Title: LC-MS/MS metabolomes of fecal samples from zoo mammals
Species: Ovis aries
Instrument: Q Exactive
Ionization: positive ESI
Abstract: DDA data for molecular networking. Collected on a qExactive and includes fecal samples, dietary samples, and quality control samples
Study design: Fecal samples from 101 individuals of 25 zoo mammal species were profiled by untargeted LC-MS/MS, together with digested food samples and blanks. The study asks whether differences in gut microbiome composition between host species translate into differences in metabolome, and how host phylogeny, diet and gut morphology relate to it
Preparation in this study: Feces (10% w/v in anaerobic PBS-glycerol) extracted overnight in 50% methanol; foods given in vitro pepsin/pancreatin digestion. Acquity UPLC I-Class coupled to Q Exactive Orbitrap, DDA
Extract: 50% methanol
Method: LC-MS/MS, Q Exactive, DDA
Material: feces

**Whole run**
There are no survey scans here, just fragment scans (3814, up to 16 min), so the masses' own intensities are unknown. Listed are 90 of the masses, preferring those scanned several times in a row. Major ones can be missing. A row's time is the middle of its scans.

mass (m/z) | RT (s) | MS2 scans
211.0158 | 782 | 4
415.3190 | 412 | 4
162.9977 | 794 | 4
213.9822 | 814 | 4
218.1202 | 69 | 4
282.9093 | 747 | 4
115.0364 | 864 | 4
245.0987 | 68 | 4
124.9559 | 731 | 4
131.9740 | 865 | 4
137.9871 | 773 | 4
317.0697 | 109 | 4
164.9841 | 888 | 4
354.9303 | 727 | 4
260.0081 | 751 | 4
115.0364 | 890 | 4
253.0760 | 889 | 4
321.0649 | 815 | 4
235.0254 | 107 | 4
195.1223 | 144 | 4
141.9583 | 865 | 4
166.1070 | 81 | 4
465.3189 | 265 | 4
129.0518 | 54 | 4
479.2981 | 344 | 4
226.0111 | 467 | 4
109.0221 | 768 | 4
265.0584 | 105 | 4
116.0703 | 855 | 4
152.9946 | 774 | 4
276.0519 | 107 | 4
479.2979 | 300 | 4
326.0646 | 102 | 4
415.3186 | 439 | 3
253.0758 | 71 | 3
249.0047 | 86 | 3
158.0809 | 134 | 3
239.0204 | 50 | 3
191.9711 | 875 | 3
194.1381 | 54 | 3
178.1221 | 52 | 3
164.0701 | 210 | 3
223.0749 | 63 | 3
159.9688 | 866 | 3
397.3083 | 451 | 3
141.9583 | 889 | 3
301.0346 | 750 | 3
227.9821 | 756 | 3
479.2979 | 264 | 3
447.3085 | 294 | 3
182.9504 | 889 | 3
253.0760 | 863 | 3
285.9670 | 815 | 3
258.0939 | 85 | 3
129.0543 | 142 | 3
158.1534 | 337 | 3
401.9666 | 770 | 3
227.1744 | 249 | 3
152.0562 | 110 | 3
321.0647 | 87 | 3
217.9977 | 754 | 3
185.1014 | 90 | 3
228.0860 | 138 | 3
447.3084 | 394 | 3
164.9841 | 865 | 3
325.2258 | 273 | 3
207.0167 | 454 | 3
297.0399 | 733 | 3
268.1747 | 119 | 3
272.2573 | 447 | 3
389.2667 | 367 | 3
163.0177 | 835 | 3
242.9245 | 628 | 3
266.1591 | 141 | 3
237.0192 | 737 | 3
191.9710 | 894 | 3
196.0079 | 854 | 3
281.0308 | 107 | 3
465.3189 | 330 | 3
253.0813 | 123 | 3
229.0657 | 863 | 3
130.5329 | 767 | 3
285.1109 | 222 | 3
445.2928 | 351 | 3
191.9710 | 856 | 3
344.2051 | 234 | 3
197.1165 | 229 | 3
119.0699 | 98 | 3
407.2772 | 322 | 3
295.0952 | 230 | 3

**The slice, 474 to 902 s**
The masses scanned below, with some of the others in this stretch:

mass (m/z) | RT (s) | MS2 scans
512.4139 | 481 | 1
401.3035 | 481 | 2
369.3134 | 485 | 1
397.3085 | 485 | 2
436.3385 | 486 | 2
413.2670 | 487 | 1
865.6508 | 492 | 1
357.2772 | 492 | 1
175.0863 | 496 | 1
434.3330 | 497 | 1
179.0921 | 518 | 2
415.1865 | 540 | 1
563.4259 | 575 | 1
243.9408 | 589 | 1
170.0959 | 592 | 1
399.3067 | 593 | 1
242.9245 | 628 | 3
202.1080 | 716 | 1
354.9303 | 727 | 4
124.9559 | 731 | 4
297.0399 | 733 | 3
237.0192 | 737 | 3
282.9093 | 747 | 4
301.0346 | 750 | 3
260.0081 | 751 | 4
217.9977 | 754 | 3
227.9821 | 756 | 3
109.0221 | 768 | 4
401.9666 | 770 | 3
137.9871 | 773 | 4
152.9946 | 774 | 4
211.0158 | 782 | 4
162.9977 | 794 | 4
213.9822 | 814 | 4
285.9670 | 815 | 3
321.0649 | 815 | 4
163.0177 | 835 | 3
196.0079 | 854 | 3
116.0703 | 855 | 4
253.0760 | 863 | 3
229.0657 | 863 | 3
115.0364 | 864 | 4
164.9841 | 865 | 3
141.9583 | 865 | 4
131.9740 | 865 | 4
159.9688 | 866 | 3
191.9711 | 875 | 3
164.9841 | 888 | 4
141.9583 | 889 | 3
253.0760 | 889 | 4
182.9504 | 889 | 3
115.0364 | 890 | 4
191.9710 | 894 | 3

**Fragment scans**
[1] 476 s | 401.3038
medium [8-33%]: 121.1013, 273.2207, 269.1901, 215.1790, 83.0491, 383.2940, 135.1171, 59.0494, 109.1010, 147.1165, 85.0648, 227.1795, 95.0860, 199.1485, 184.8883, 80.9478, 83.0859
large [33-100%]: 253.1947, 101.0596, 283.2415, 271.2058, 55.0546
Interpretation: Composition C26H41O3+; not identified further. Likely class: Steroids and steroid derivatives.
Peak formulas, by exact mass:
- 55.0546 C4H7+
- 59.0494 C3H7O+
- 83.0491 C5H7O+
- 83.0859 C6H11+
- 85.0648 C5H9O+
- 95.0860 C7H11+
- 101.0596 C5H9O2+
- 109.1010 C8H13+
- 121.1013 C9H13+
- 135.1171 C10H15+
- 147.1165 C11H15+
- 199.1485 C15H19+
- 215.1790 C16H23+ (loss of C10H18O3)
- 227.1795 C17H23+ (loss of C9H18O3)
- 253.1947 C19H25+ (loss of C7H16O3)
- 269.1901 C19H25O+ (loss of C7H16O2)
- 271.2058 C19H27O+ (loss of C7H14O2)
- 273.2207 C19H29O+ (loss of C7H12O2)
- 283.2415 C21H31+ (loss of C5H10O3)
- 383.2940 C26H39O2+ (loss of H2O)

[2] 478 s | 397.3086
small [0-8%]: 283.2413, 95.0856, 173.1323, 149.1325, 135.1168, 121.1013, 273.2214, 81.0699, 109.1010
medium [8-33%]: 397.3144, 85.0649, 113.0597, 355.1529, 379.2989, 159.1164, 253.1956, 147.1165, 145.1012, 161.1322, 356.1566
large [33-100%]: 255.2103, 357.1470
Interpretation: Composition C27H41O2+; not identified further. This scan alone may not settle the call.
Ranked candidates:
- diosgenin, CC1CCC2(OC1)OC1CC3C4CC=C5CC(O)CCC5(C)C4CCC3(C)C1C2C as [M+H-H2O]+ (0.21)
- CC1CCC2(OC1)OC1CC3C4CC(O)C5CC=CCC5(C)C4CCC3(C)C1C2C as [M+H-H2O]+ (0.04)
- Rockogenin, CC1CCC2(OC1)OC1CC3C4CCC5CC(O)CCC5(C)C4CC(O)C3(C)C1C2C as [M+H-2H2O]+ (0.03)
- not listed (0.72)
Peak formulas, by exact mass:
- 81.0699 C6H9+
- 85.0649 C5H9O+
- 95.0856 C7H11+
- 109.1010 C8H13+
- 113.0597 C6H9O2+
- 121.1013 C9H13+
- 135.1168 C10H15+
- 145.1012 C11H13+
- 147.1165 C11H15+
- 149.1325 C11H17+
- 159.1164 C12H15+
- 161.1322 C12H17+
- 173.1323 C13H17+
- 253.1956 C19H25+ (loss of C8H16O2)
- 255.2103 C19H27+ (loss of C8H14O2)
- 273.2214 C19H29O+ (loss of C8H12O)
- 283.2413 C21H31+ (loss of C6H10O2)
- 379.2989 C27H39O+ (loss of H2O)
- 397.3144 C27H41O2+ precursor

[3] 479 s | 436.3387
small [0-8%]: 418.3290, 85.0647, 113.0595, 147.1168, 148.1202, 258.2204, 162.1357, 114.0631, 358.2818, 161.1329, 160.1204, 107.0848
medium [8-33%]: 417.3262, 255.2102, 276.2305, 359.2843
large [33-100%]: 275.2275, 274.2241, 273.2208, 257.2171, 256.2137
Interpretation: Low-mass fragments fit 113.0595 C6H9O2+, 85.0647 C5H9O+.

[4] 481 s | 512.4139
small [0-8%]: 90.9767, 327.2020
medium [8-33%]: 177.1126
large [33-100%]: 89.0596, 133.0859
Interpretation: Likely formula C26H54O8 ([M+NH4]+, ion C26H58NO8+).
Peak formulas, by exact mass:
- 89.0596 C4H9O2+
- 133.0859 C6H13O3+
- 177.1126 C8H17O4+

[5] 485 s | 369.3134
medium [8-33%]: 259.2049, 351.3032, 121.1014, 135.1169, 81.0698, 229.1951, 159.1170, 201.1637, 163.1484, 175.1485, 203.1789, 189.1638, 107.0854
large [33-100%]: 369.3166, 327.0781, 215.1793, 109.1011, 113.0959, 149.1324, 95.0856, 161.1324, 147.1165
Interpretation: Composition C26H41O+; not identified further.
Peak formulas, by exact mass:
- 81.0698 C6H9+
- 95.0856 C7H11+
- 107.0854 C8H11+
- 109.1011 C8H13+
- 113.0959 C7H13O+
- 121.1014 C9H13+
- 135.1169 C10H15+
- 147.1165 C11H15+
- 149.1324 C11H17+
- 159.1170 C12H15+
- 161.1324 C12H17+
- 163.1484 C12H19+
- 175.1485 C13H19+ (loss of C13H22O)
- 189.1638 C14H21+ (loss of C12H20O)
- 201.1637 C15H21+ (loss of C11H20O)
- 203.1789 C15H23+ (loss of C11H18O)
- 215.1793 C16H23+ (loss of C10H18O)
- 229.1951 C17H25+ (loss of C9H16O)
- 259.2049 C18H27O+ (loss of C8H14)
- 351.3032 C26H39+ (loss of H2O)
- 369.3166 C26H41O+ precursor

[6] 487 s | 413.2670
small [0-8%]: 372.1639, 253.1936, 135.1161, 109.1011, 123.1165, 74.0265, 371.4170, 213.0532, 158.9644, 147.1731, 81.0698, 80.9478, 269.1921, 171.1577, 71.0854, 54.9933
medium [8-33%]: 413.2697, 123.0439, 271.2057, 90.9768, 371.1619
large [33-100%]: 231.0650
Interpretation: Ion formula probably C26H37O4+.
Ranked candidates for C26H36O4 [M+H]+:
- Oc1cc2cc(c1)Oc1c(O)cc(O)cc1CCCCCCCCCCCCCC2 (0.15)
- robustol, Oc1cc2cc(c1)Oc1c(O)cc(cc1O)CCCCCCCCCCCCCC2 (0.08)
- Oc1cc2cc(c1)Oc1cc(O)cc(c1O)CCCCCCCCCCCCCC2 (0.07)
- Oc1cc(O)c2c(c1)CCCCCCCCCCCCCCc1cc(O)c-2c(O)c1 (0.04)
- not listed (0.66)
Peak formulas, by exact mass:
- 123.0439 C7H7O2+
- 135.1161 C10H15+
- 231.0650 C13H11O4+ (loss of C13H26)
- 271.2057 C19H27O+ (loss of C7H10O3)
- 413.2697 C26H37O4+ precursor

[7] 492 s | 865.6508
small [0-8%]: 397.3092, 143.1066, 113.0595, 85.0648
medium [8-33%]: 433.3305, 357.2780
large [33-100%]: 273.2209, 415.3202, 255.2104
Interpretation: Composition C54H89O8+; not identified further.
Peak formulas, by exact mass:
- 255.2104 C19H27+
- 273.2209 C19H29O+
- 357.2780 C24H37O2+
- 397.3092 C27H41O2+
- 415.3202 C27H43O3+
- 433.3305 C27H45O4+

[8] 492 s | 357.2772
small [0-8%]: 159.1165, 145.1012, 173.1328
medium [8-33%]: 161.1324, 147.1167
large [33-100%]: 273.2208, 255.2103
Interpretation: Composition C24H37O2+; not identified further.
Peak formulas, by exact mass:
- 147.1167 C11H15+
- 159.1165 C12H15+ (loss of C12H22O2)
- 161.1324 C12H17+ (loss of C12H20O2)
- 255.2103 C19H27+ (loss of C5H10O2)
- 273.2208 C19H29O+ (loss of C5H8O)

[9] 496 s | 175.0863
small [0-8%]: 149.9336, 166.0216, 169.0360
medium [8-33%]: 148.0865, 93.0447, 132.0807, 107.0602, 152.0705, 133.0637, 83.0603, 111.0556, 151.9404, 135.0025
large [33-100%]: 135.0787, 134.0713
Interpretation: Mass differences fit HNCO to 132.0807. Low-mass fragments fit 134.0713 C7H8N3+, 132.0807 C9H10N+, 111.0556 C5H7N2O+, 107.0602 C6H7N2+, 93.0447 C5H5N2+, 83.0603 C4H7N2+.

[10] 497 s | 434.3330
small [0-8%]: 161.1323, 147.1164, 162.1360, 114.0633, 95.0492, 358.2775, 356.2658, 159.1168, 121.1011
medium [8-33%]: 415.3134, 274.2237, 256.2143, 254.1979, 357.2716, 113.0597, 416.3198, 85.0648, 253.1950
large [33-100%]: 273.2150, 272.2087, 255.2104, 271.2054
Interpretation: Low-mass fragments fit 161.1323 C12H17+, 113.0597 C6H9O2+, 85.0648 C5H9O+.

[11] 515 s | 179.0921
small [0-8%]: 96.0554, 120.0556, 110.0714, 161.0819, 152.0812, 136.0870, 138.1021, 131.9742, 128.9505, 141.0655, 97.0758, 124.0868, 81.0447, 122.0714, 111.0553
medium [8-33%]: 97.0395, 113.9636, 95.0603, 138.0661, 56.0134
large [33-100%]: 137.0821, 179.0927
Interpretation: Ion formula probably C8H11N4O+.
Peak formulas, by exact mass:
- 56.0134 C2H2NO+ (loss of C6H9N3)
- 95.0603 C5H7N2+ (loss of C3H4N2O)
- 96.0554 C4H6N3+ (loss of C4H5NO)
- 97.0395 C4H5N2O+ (loss of C4H6N2)
- 110.0714 C5H8N3+ (loss of C3H3NO)
- 120.0556 C6H6N3+ (loss of C2H5NO)
- 136.0870 C7H10N3+ (loss of HNCO)
- 137.0821 C6H9N4+ (loss of C2H2O)
- 138.0661 C6H8N3O+ (loss of C2H3N)
- 152.0812 C7H10N3O+ (loss of HCN)
- 161.0819 C8H9N4+ (loss of H2O)
- 179.0927 C8H11N4O+ precursor

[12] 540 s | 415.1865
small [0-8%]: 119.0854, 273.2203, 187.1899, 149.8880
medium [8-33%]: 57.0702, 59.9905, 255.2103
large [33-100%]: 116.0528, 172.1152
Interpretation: Low-mass fragments fit 119.0854 C9H11+, 57.0702 C4H9+.

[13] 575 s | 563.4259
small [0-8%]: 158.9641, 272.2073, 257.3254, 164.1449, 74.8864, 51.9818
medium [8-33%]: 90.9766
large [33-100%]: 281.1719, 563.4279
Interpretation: Ion formula probably C32H60NaO6+.
Peak formulas, by exact mass:
- 281.1719 C14H26NaO4+
- 563.4279 C32H60NaO6+ precursor

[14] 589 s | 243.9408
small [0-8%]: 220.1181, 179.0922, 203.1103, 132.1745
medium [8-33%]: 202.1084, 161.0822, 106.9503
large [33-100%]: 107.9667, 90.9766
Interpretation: Reads as inorganic or metal-containing ion.

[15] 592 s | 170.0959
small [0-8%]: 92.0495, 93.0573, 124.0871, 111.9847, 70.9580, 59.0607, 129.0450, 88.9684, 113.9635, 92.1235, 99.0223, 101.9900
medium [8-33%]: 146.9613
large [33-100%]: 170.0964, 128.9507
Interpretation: Composition C12H12N+; not identified further.

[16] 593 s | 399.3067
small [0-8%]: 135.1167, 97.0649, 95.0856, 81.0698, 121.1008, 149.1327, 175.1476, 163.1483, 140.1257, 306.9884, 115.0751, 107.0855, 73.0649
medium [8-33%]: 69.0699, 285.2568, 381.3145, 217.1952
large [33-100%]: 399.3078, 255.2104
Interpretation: Low-mass fragments fit 163.1483 C12H19+, 149.1327 C11H17+, 135.1167 C10H15+, 121.1008 C9H13+, 115.0751 C6H11O2+, 97.0649 C6H9O+, 95.0856 C7H11+, 81.0698 C6H9+, 69.0699 C5H9+.

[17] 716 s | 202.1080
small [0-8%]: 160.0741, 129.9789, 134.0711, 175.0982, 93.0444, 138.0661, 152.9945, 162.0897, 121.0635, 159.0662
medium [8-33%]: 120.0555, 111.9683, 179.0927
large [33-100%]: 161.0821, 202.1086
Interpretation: Composition C10H12N5+; not identified further.
Peak formulas, by exact mass:
- 93.0444 C5H5N2+ (loss of C5H7N3)
- 120.0555 C6H6N3+ (loss of C4H6N2)
- 134.0711 C7H8N3+ (loss of C3H4N2)
- 161.0821 C8H9N4+ (loss of C2H3N)
- 175.0982 C9H11N4+ (loss of HCN)
- 202.1086 C10H12N5+ precursor

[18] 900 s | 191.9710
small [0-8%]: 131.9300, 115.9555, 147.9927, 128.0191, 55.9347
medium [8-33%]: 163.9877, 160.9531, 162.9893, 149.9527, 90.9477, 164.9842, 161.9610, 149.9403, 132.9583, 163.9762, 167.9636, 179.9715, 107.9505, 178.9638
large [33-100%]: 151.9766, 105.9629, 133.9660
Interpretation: Reads as inorganic or metal-containing ion.

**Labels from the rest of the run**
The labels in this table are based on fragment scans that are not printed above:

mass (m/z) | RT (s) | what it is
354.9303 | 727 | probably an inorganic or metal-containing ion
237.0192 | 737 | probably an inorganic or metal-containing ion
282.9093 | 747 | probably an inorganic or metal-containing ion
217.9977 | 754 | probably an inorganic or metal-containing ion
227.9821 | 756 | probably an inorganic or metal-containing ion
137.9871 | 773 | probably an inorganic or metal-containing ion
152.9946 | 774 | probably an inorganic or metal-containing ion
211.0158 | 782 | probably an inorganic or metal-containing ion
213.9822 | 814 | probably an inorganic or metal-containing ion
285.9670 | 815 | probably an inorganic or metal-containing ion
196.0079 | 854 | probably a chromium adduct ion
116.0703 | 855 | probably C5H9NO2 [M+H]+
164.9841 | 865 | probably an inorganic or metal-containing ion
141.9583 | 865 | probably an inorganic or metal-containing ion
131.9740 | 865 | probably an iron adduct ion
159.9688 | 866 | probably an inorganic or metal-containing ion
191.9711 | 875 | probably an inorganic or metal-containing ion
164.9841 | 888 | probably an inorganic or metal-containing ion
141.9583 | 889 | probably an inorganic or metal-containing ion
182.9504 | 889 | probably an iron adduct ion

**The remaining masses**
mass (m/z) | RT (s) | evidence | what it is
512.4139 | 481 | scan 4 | probably C26H54O8 [M+NH4]+
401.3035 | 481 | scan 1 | C26H41O3+
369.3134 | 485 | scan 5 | C26H41O+
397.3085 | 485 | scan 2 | probably C27H41O2+
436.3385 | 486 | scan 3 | unassigned
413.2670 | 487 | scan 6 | tentatively C26H37O4+
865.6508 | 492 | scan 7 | C54H89O8+
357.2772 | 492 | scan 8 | C24H37O2+
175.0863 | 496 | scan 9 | unassigned
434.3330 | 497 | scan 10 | unassigned
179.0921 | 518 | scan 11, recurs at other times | tentatively C8H11N4O+ (perhaps background, or a peak's tail)
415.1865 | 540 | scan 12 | unassigned
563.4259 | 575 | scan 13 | tentatively C32H60NaO6+
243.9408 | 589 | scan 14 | probably an inorganic or metal-containing ion
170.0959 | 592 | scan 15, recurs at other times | probably C12H12N+ (perhaps background, or a peak's tail)
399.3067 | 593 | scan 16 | unassigned
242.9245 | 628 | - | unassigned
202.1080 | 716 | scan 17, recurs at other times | C10H12N5+ (perhaps background, or a peak's tail)
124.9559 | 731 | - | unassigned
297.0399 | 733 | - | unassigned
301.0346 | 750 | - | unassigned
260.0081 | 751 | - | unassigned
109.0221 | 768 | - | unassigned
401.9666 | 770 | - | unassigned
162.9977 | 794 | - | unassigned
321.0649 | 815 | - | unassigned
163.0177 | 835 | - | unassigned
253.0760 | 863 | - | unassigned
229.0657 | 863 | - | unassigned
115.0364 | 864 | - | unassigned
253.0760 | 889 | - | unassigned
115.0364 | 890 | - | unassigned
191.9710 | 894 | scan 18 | probably an inorganic or metal-containing ion